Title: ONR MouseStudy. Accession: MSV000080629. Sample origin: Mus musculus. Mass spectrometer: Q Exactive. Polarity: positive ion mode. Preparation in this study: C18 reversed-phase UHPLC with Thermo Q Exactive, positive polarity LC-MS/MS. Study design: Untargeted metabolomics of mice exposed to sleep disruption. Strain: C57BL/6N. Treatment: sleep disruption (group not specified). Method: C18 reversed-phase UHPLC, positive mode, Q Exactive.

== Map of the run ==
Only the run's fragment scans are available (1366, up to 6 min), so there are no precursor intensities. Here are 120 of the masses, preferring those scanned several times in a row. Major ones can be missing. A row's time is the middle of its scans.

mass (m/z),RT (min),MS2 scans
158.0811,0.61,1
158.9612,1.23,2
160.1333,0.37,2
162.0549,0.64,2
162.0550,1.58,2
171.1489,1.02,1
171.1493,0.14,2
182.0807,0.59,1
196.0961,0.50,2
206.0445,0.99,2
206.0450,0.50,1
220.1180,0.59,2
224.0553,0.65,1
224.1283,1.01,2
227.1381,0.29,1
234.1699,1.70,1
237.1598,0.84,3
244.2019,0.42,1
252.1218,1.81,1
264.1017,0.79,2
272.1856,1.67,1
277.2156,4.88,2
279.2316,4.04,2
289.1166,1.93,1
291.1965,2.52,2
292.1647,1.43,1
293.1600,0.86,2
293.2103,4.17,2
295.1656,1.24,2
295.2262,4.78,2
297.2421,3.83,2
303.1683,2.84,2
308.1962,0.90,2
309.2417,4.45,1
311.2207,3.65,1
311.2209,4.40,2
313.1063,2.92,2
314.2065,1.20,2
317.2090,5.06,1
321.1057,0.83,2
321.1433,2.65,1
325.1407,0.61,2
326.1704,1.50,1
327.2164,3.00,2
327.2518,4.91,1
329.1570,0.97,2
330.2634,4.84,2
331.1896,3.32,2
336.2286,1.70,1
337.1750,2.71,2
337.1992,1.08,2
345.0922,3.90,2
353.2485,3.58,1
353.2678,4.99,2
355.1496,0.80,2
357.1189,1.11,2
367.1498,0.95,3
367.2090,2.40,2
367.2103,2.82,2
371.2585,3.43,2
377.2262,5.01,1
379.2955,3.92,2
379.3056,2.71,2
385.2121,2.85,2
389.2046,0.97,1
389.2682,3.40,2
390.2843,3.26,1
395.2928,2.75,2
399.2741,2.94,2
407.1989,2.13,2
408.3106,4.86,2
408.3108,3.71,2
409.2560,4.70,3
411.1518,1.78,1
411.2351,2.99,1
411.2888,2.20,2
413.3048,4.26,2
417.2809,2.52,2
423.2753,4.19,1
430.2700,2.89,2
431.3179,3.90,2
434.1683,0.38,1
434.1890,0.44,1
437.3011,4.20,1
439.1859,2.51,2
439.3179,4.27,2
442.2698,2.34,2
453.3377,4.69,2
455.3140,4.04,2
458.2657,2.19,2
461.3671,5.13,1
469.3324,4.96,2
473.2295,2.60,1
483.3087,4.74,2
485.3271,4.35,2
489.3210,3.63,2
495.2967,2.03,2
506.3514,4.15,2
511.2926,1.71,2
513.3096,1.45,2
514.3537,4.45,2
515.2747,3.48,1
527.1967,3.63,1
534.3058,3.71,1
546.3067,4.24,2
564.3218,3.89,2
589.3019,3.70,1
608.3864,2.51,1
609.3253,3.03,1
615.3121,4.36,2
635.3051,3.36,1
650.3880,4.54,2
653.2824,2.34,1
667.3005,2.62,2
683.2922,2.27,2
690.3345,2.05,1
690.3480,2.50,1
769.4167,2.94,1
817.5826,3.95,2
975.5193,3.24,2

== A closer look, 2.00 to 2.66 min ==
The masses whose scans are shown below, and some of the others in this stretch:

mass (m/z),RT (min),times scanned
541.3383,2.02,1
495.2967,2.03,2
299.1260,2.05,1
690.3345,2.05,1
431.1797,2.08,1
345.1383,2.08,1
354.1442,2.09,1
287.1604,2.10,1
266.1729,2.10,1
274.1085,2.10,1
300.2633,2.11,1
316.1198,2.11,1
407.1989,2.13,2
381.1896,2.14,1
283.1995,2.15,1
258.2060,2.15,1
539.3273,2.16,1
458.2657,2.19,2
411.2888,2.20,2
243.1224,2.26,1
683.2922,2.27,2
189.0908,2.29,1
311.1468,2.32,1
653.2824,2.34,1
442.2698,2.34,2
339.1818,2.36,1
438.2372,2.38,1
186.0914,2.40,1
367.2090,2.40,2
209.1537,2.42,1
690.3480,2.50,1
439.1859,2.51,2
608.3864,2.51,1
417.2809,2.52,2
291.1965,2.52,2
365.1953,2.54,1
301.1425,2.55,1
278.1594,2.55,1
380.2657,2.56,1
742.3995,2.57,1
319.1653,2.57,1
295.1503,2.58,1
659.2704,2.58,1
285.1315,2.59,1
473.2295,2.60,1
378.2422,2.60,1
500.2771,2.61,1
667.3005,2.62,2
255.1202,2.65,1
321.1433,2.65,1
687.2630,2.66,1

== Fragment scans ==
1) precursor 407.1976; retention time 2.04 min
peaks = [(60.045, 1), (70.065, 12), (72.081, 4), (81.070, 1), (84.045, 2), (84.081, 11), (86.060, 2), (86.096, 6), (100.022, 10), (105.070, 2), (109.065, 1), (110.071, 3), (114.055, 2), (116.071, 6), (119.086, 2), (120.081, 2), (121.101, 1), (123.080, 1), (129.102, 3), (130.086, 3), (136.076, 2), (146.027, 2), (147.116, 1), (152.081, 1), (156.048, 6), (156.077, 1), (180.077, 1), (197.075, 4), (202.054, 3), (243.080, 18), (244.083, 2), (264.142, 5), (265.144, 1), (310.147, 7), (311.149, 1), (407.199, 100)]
Fragments with one fitting formula: 147.116 C11H15+, 120.081 C8H10N+, 119.086 C9H11+, 116.071 C5H10NO2+, 114.055 C5H8NO2+, 105.070 C8H9+, 86.096 C5H12N+, 86.060 C4H8NO+, 84.081 C5H10N+, 84.045 C4H6NO+, 81.070 C6H9+, 72.081 C4H10N+, 70.065 C4H8N+, 60.045 C2H6NO+.

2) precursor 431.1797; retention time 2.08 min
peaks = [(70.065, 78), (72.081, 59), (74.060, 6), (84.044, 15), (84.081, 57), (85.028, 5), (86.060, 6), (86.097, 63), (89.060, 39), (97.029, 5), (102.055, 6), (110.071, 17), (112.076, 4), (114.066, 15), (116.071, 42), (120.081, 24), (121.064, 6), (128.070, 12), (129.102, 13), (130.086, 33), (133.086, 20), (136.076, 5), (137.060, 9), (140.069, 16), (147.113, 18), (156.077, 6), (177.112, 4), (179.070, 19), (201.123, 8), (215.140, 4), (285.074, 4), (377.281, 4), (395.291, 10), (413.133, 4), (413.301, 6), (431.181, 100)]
Fragments with one fitting formula: 147.113 C6H15N2O2+, 120.081 C8H10N+, 116.071 C5H10NO2+, 102.055 C4H8NO2+, 89.060 C4H9O2+, 86.097 C5H12N+, 86.060 C4H8NO+, 85.028 C4H5O2+, 84.081 C5H10N+, 84.044 C4H6NO+, 74.060 C3H8NO+, 72.081 C4H10N+, 70.065 C4H8N+.

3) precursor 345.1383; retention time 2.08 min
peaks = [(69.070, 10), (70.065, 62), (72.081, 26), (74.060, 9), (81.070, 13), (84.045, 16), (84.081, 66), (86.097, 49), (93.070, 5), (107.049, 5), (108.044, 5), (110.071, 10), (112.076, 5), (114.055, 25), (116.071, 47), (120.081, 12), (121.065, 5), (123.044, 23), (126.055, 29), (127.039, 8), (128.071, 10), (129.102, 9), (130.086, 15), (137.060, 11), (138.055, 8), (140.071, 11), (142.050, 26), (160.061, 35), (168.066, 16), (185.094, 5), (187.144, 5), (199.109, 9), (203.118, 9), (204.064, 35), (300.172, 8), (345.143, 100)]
Fragments with one fitting formula: 142.050 C6H8NO3+, 120.081 C8H10N+, 116.071 C5H10NO2+, 114.055 C5H8NO2+, 93.070 C7H9+, 86.097 C5H12N+, 84.081 C5H10N+, 84.045 C4H6NO+, 81.070 C6H9+, 74.060 C3H8NO+, 72.081 C4H10N+, 70.065 C4H8N+, 69.070 C5H9+. Formula candidates: C13H21N4O7+, score 0.13.

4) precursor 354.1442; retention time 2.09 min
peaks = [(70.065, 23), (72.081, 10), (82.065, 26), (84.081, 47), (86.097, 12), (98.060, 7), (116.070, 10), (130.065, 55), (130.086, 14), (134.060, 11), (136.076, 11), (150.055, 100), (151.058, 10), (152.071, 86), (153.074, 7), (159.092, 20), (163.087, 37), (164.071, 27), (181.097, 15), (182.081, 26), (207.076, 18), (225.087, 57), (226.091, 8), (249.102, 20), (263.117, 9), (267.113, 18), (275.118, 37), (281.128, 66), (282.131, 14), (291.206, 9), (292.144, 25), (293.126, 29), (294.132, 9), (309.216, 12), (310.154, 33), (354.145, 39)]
Tentatively Cc1ncc(CO)c(C2NC(C(=O)O)Cc3c2[nH]c2ccccc32)c1O (C19H19N3O4, [M+H]+).
Structure candidates for C19H19N3O4 [M+H]+, most likely first:
Cc1ncc(CO)c(C2NC(C(=O)O)Cc3c2[nH]c2ccccc32)c1O, p=53%
other, p=47%
Assigned peaks:
70.065 C4H8N+
72.081 C4H10N+
82.065 C5H8N+
84.081 C5H10N+
86.097 C5H12N+
98.060 C5H8NO+
116.070 C5H10NO2+
130.065 C9H8N+
130.086 C6H12NO2+
134.060 C8H8NO+
136.076 C8H10NO+
150.055 C8H8NO2+
152.071 C8H10NO2+
159.092 C10H11N2+
163.087 C9H11N2O+
164.071 C9H10NO2+
181.097 C9H13N2O2+
182.081 C9H12NO3+
207.076 C10H11N2O3+
225.087 C10H13N2O4+
249.102 C16H13N2O+
263.117 C17H15N2O+
267.113 C16H15N2O2+
275.118 C18H15N2O+
281.128 C17H17N2O2+
292.144 C18H18N3O+
310.154 C18H20N3O2+
354.145 C19H20N3O4+ (precursor)

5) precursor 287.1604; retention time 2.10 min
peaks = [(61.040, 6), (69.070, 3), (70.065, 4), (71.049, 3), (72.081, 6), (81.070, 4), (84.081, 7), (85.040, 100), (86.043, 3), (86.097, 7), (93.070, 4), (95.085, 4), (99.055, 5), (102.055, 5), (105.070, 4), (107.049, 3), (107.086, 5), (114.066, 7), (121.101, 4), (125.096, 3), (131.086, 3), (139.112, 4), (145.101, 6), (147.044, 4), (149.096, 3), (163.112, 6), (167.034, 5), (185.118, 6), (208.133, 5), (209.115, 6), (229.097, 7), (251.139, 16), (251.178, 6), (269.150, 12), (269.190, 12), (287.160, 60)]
Tentative composition C13H23N2O5+.
Assigned peaks:
72.081 C4H10N+
81.070 C6H9+
84.081 C5H10N+
85.040 C3H5N2O+
86.097 C5H12N+
95.085 C7H11+
99.055 C4H7N2O+
102.055 C4H8NO2+
107.086 C8H11+
139.112 C9H15O+
145.101 C11H13+
147.044 C9H7O2+
163.112 C11H15O+
185.118 C10H17O3+
208.133 C12H18NO2+
209.115 C7H17N2O5+
251.139 C13H19N2O3+
269.150 C13H21N2O4+
287.160 C13H23N2O5+ (precursor)

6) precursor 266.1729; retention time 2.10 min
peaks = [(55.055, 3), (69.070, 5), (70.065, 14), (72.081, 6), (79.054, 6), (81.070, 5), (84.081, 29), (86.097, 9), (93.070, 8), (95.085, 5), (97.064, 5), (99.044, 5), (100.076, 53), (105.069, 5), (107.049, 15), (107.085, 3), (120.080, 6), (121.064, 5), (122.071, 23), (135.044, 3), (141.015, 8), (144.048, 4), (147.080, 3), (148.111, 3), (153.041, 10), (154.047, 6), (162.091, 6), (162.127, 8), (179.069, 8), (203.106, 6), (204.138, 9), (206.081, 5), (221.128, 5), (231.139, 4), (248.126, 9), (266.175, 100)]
Tentative composition C15H24NO3+. A better scan would help confirm this.
Assigned peaks:
55.055 C4H7+
69.070 C5H9+
70.065 C4H8N+
72.081 C4H10N+
79.054 C6H7+
81.070 C6H9+
84.081 C5H10N+
86.097 C5H12N+
93.070 C7H9+
95.085 C7H11+
97.064 C6H9O+
99.044 C5H7O2+
100.076 C5H10NO+
105.069 C8H9+
107.049 C7H7O+
107.085 C8H11+
120.080 C8H10N+
121.064 C8H9O+
135.044 C8H7O2+
147.080 C10H11O+
148.111 C10H14N+
153.041 C7H7NO3+•
162.091 C10H12NO+
162.127 C11H16N+
179.069 C10H11O3+
203.106 C13H15O2+
204.138 C13H18NO+
231.139 C15H19O2+
266.175 C15H24NO3+ (precursor)

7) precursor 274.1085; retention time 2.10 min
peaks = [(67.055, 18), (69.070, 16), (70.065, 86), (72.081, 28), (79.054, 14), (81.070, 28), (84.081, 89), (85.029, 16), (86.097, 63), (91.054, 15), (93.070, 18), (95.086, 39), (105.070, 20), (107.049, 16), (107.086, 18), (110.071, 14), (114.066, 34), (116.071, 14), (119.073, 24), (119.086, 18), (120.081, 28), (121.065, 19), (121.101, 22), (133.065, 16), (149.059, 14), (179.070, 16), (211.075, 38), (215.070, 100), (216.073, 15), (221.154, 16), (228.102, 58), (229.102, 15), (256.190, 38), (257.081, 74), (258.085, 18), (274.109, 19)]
Tentative composition C15H16NO4+.
Assigned peaks:
67.055 C5H7+
69.070 C5H9+
70.065 C4H8N+
72.081 C4H10N+
79.054 C6H7+
81.070 C6H9+
84.081 C5H10N+
85.029 C4H5O2+
91.054 C7H7+
93.070 C7H9+
95.086 C7H11+
105.070 C8H9+
107.049 C7H7O+
107.086 C8H11+
116.071 C5H10NO2+
119.073 C8H9N+•
119.086 C9H11+
120.081 C8H10N+
121.065 C8H9O+
133.065 C9H9O+
149.059 C9H9O2+
179.070 C10H11O3+
211.075 C14H11O2+
215.070 C13H11O3+
228.102 C14H14NO2+
257.081 C15H13O4+
274.109 C15H16NO4+ (precursor)

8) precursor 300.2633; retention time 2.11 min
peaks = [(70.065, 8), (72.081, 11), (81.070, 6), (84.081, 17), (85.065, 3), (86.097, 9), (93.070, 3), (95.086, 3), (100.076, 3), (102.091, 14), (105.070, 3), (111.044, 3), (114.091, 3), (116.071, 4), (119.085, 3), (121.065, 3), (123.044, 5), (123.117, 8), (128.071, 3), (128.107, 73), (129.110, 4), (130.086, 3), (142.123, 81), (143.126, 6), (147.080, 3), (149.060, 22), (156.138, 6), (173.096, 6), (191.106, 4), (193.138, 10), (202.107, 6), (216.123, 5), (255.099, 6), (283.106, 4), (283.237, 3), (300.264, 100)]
Formula candidates: C16H34N3O2+, score 0.88. Top candidate: [M+H]+ of C16H33N3O2. Under C16H34N3O2+: fragments: 283.237 C16H31N2O2+, 156.138 C9H18NO+, 149.060 C9H9O2+, 142.123 C8H16NO+, 128.107 C7H14NO+, 123.117 C9H15+, 123.044 C7H7O2+, 116.071 C5H10NO2+, 105.070 C8H9+, 102.091 C5H12NO+, 86.097 C5H12N+, 84.081 C5H10N+, 81.070 C6H9+, 72.081 C4H10N+, 70.065 C4H8N+.

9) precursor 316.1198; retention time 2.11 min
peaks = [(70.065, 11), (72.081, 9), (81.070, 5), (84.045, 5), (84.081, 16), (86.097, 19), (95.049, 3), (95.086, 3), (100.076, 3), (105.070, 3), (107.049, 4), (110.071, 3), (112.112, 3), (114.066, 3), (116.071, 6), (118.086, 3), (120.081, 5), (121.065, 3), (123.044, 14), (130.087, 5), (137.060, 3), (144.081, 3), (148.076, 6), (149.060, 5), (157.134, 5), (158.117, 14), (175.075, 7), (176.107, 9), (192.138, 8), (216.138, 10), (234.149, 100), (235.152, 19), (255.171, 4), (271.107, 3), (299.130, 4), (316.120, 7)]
Tentative composition C14H22NO5S+.
Assigned peaks:
70.065 C4H8N+
72.081 C4H10N+
81.070 C6H9+
84.045 C4H6NO+
84.081 C5H10N+
86.097 C5H12N+
116.071 C5H10NO2+
120.081 C8H10N+
123.044 C7H7O2+
130.087 C6H12NO2+
148.076 C9H10NO+
149.060 C9H9O2+
158.117 C8H16NO2+
175.075 C11H11O2+
176.107 C11H14NO+
192.138 C12H18NO+
216.138 C14H18NO+
234.149 C14H20NO2+
316.120 C14H22NO5S+ (precursor)

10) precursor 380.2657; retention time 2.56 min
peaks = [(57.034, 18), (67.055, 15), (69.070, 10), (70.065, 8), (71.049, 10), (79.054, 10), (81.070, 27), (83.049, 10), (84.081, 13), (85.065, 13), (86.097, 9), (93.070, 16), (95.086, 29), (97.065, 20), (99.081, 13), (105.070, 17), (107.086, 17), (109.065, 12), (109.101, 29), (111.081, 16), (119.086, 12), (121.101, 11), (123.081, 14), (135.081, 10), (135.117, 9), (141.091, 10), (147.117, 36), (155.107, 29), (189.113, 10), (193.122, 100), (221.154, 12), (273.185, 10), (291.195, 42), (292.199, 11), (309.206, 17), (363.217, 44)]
Tentative composition C18H38NO7+. A better scan would help confirm this.
Assigned peaks:
57.034 C3H5O+
67.055 C5H7+
69.070 C5H9+
71.049 C4H7O+
79.054 C6H7+
81.070 C6H9+
83.049 C5H7O+
85.065 C5H9O+
93.070 C7H9+
95.086 C7H11+
97.065 C6H9O+
99.081 C6H11O+
105.070 C8H9+
107.086 C8H11+
109.065 C7H9O+
109.101 C8H13+
111.081 C7H11O+
119.086 C9H11+
123.081 C8H11O+
135.081 C9H11O+
135.117 C10H15+
141.091 C8H13O2+
147.117 C11H15+
155.107 C9H15O2+
189.113 C9H17O4+
193.122 C12H17O2+
291.195 C18H27O3+
309.206 C18H29O4+

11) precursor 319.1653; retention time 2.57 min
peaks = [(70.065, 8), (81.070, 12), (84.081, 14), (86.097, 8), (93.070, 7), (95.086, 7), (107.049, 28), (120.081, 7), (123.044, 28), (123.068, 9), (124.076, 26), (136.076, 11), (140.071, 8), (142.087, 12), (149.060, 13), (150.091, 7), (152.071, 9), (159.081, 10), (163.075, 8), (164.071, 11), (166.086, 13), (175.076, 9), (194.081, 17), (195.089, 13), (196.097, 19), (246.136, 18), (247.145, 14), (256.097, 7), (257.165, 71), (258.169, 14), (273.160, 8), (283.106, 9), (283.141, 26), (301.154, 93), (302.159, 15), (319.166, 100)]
C17H23N2O4+; most likely C17H22N2O4 as [M+H]+. No structure assigned. A better scan would help confirm this.
Structure candidates for C17H22N2O4 [M+H]+, most likely first:
CCc1c(Cc2[nH]c(C(=O)O)c(C)c2CC)[nH]c(C(=O)O)c1C, p=23%
CN1C(=O)COCC1C(O)c1ccc(NC(=O)C2CCC2)cc1, p=3%
other, p=74%
Assigned peaks:
70.065 C4H8N+
81.070 C6H9+
84.081 C5H10N+
86.097 C5H12N+
93.070 C7H9+
95.086 C7H11+
107.049 C7H7O+
120.081 C8H10N+
123.044 C7H7O2+
124.076 C7H10NO+
136.076 C8H10NO+
140.071 C7H10NO2+
142.087 C7H12NO2+
149.060 C9H9O2+
150.091 C9H12NO+
152.071 C8H10NO2+
159.081 C11H11O+
163.075 C10H11O2+
164.071 C9H10NO2+
166.086 C9H12NO2+
175.076 C11H11O2+
194.081 C10H12NO3+
195.089 C10H13NO3+•
196.097 C10H14NO3+
246.136 C14H18N2O2+•
247.145 C14H19N2O2+
256.097 C15H14NO3+
257.165 C16H21N2O+
273.160 C16H21N2O2+
301.154 C17H21N2O3+
319.166 C17H23N2O4+ (precursor)

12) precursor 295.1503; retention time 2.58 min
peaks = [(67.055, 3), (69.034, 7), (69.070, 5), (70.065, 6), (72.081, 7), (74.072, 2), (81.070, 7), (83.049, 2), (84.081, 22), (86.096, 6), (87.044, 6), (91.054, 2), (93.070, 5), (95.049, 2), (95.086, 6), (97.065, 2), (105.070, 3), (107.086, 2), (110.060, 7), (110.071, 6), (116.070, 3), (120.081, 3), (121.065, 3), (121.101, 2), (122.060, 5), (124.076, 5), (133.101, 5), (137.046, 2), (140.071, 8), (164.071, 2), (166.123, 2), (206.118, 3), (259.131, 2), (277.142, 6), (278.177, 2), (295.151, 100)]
Formula candidates: C11H23N2O7+, score 0.63. Top candidate: [M+H]+ of C11H22N2O7. Under C11H23N2O7+: fragments: 259.131 C11H19N2O5+, 166.123 C10H16NO+, 164.071 C9H10NO2+, 140.071 C7H10NO2+, 124.076 C7H10NO+, 122.060 C7H8NO+, 121.065 C8H9O+, 120.081 C8H10N+, 116.070 C5H10NO2+, 110.060 C6H8NO+, 107.086 C8H11+, 105.070 C8H9+, 97.065 C6H9O+, 95.086 C7H11+, 95.049 C6H7O+, 93.070 C7H9+, 91.054 C7H7+, 87.044 C4H7O2+, 86.096 C5H12N+, 84.081 C5H10N+, 83.049 C5H7O+, 81.070 C6H9+, 72.081 C4H10N+, 70.065 C4H8N+, 69.070 C5H9+, 69.034 C4H5O+, 67.055 C5H7+.

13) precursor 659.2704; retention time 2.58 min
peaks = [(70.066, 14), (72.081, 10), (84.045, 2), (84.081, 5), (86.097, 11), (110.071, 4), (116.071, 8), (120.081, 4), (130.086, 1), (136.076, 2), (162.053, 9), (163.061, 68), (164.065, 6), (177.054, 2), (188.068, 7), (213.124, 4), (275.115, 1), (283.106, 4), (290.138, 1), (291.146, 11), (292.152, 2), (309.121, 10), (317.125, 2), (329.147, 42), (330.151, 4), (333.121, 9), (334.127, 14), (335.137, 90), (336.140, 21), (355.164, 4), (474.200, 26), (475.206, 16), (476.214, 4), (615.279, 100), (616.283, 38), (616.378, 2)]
Tentative composition C33H40N4NaO9+. Another ion of the same compound would help confirm this.
Assigned peaks:
70.066 C4H8N+
72.081 C4H10N+
84.081 C5H10N+
86.097 C5H12N+
116.071 C5H10NO2+
162.053 C7H9NNaO2+
188.068 C9H11NNaO2+
615.279 C32H40N4NaO7+

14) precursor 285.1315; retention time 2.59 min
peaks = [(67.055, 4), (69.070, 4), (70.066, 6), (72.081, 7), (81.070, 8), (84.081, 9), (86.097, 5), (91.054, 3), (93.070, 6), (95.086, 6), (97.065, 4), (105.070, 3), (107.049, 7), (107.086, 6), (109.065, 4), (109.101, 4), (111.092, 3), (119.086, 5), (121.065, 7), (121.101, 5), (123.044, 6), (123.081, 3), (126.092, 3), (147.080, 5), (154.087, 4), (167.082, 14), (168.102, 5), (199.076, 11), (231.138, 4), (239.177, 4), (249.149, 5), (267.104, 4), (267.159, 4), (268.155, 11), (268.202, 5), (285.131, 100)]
Fragments with one fitting formula: 154.087 C8H12NO2+, 119.086 C9H11+, 111.092 C6H11N2+, 109.101 C8H13+, 107.086 C8H11+, 105.070 C8H9+, 95.086 C7H11+, 93.070 C7H9+, 91.054 C7H7+, 86.097 C5H12N+, 84.081 C5H10N+, 81.070 C6H9+, 72.081 C4H10N+, 70.066 C4H8N+, 69.070 C5H9+, 67.055 C5H7+.

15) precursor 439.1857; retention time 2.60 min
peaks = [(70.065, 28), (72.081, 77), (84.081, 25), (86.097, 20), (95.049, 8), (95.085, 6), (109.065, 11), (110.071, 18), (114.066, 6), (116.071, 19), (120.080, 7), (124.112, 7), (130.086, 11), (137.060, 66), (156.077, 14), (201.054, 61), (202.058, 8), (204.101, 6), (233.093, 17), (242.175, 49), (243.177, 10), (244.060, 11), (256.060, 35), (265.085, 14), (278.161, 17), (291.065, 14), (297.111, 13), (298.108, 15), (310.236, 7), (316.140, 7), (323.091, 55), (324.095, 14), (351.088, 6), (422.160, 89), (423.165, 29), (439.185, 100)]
C24H27N2O6+; most likely C24H26N2O6 as [M+H]+. No structure assigned. A better scan would help confirm this.
Assigned peaks:
70.065 C4H8N+
72.081 C4H10N+
84.081 C5H10N+
86.097 C5H12N+
95.049 C6H7O+
95.085 C7H11+
109.065 C7H9O+
116.071 C5H10NO2+
120.080 C8H10N+
124.112 C8H14N+
130.086 C6H12NO2+
137.060 C8H9O2+
201.054 C12H9O3+
204.101 C12H14NO2+
233.093 C12H13N2O3+
244.060 C13H10NO4+
256.060 C14H10NO4+
265.085 C17H13O3+
291.065 C18H11O4+
297.111 C18H17O4+
298.108 C17H16NO4+
323.091 C19H15O5+
351.088 C20H15O6+
422.160 C24H24NO6+
439.185 C24H27N2O6+ (precursor)

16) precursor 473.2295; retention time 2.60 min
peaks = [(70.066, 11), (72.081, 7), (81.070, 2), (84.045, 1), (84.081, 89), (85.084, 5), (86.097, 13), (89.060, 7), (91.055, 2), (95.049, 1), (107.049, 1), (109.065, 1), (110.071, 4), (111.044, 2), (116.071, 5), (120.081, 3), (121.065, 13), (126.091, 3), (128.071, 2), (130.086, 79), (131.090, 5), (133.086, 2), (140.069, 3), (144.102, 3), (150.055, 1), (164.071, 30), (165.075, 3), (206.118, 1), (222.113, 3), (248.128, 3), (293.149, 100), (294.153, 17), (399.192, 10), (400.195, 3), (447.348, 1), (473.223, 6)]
Fragments with one fitting formula: 116.071 C5H10NO2+, 89.060 C4H9O2+, 86.097 C5H12N+, 84.081 C5H10N+, 72.081 C4H10N+, 70.066 C4H8N+.

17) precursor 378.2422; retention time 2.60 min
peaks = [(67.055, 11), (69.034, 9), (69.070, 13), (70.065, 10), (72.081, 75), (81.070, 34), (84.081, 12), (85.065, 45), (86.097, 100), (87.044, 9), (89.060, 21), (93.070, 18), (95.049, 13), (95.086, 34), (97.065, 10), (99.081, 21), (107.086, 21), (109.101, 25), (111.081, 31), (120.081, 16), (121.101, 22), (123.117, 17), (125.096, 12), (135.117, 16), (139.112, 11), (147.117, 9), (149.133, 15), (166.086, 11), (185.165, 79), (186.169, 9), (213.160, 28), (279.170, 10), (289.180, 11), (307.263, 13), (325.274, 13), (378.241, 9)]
[M+H]+ of C20H31N3O4; a weak lead is Val-Ile-Phe, CCC(C)C(NC(=O)C(N)C(C)C)C(=O)NC(Cc1ccccc1)C(=O)O or something close to it. Likely class: Polypeptides.
Assigned peaks:
67.055 C5H7+
69.034 C4H5O+
69.070 C5H9+
70.065 C4H8N+
72.081 C4H10N+
81.070 C6H9+
84.081 C5H10N+
85.065 C5H9O+
86.097 C5H12N+
87.044 C4H7O2+
93.070 C7H9+
95.049 C6H7O+
95.086 C7H11+
97.065 C6H9O+
99.081 C6H11O+
107.086 C8H11+
109.101 C8H13+
111.081 C7H11O+
120.081 C8H10N+
123.117 C9H15+
125.096 C8H13O+
135.117 C10H15+
139.112 C9H15O+
147.117 C11H15+
149.133 C11H17+
166.086 C9H12NO2+
185.165 C10H21N2O+
213.160 C11H21N2O2+
279.170 C15H23N2O3+
289.180 C18H25O3+
378.241 C20H32N3O4+ (precursor)

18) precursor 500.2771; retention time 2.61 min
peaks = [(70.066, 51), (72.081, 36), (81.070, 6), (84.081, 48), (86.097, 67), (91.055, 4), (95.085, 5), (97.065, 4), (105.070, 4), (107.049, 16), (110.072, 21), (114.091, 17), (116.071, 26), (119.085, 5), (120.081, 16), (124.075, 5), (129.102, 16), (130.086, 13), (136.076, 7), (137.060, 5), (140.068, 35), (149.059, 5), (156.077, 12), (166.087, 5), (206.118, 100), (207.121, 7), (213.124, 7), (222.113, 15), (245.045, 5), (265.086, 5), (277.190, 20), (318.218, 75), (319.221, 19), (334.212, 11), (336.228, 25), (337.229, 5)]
Tentative composition C27H38N3O6+.
Structure candidates for C27H37N3O6 [M+H]+, most likely first:
CC(=O)NCCCCN(CCCNC(=O)CCc1ccc(O)cc1)C(=O)CCc1ccc(O)c(O)c1 (in silico), p=12%
other, p=88%
Assigned peaks:
70.066 C4H8N+
72.081 C4H10N+
81.070 C6H9+
84.081 C5H10N+
86.097 C5H12N+
91.055 C7H7+
95.085 C7H11+
97.065 C6H9O+
105.070 C8H9+
107.049 C7H7O+
110.072 C5H8N3+
114.091 C6H12NO+
116.071 C5H10NO2+
119.085 C9H11+
120.081 C8H10N+
124.075 C7H10NO+
129.102 C6H13N2O+
130.086 C6H12NO2+
136.076 C8H10NO+
137.060 C8H9O2+
149.059 C9H9O2+
156.077 C6H10N3O2+
166.087 C9H12NO2+
206.118 C12H16NO2+
213.124 C10H17N2O3+
222.113 C12H16NO3+
245.045 C13H9O5+
265.086 C17H13O3+
277.190 C16H25N2O2+
318.218 C18H28N3O2+
334.212 C18H28N3O3+
336.228 C18H30N3O3+

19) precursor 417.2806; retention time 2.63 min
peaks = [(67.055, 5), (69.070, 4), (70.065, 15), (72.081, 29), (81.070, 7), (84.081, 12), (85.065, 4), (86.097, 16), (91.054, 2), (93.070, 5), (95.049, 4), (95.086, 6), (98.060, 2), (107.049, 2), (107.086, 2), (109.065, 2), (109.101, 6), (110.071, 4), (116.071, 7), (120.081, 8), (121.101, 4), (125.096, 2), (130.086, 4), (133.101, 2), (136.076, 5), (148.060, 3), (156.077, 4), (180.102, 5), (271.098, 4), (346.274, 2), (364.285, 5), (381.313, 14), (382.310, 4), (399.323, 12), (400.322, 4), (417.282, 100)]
Fragments with one fitting formula: 120.081 C8H10N+, 116.071 C5H10NO2+, 109.101 C8H13+, 107.086 C8H11+, 95.086 C7H11+, 93.070 C7H9+, 91.054 C7H7+, 86.097 C5H12N+, 84.081 C5H10N+, 81.070 C6H9+, 72.081 C4H10N+, 70.065 C4H8N+, 69.070 C5H9+, 67.055 C5H7+.

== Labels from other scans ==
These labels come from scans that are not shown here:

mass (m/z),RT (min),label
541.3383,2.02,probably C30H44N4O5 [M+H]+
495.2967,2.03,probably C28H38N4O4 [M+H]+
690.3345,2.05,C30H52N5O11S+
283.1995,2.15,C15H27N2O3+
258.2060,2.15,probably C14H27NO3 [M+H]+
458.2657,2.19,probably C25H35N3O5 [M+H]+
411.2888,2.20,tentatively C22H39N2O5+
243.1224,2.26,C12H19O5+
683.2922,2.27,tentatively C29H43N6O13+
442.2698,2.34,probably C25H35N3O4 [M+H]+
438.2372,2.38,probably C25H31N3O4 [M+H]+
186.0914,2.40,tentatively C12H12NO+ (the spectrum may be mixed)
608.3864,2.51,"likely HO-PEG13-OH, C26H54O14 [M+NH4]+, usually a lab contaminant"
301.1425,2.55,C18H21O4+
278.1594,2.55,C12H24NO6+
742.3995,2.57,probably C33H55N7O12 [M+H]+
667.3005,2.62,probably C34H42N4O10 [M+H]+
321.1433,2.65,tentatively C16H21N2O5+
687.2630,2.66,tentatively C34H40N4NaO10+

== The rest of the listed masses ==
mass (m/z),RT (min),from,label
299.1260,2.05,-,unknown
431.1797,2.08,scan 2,unknown
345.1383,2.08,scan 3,unknown
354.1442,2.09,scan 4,"tentatively Cc1ncc(CO)c(C2NC(C(=O)O)Cc3c2[nH]c2ccccc32)c1O, C19H19N3O4 [M+H]+"
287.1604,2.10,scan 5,tentatively C13H23N2O5+
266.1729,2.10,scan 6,tentatively C15H24NO3+
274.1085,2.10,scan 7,tentatively C15H16NO4+
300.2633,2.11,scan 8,unknown
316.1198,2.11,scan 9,tentatively C14H22NO5S+
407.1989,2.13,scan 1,unknown
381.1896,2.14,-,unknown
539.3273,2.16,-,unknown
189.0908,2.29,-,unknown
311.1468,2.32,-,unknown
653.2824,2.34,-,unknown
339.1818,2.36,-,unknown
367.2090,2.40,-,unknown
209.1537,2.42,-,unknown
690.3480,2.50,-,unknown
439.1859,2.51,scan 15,probably C24H26N2O6 [M+H]+
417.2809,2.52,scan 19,unknown
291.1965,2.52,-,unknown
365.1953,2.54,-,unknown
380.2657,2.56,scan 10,tentatively C18H38NO7+
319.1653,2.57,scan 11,probably C17H22N2O4 [M+H]+
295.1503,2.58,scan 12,unknown
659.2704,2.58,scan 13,tentatively C33H40N4NaO9+
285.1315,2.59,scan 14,unknown
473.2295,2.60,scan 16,unknown
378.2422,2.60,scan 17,"tentatively Val-Ile-Phe or an isomer, C20H31N3O4 [M+H]+"
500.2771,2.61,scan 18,tentatively C27H38N3O6+
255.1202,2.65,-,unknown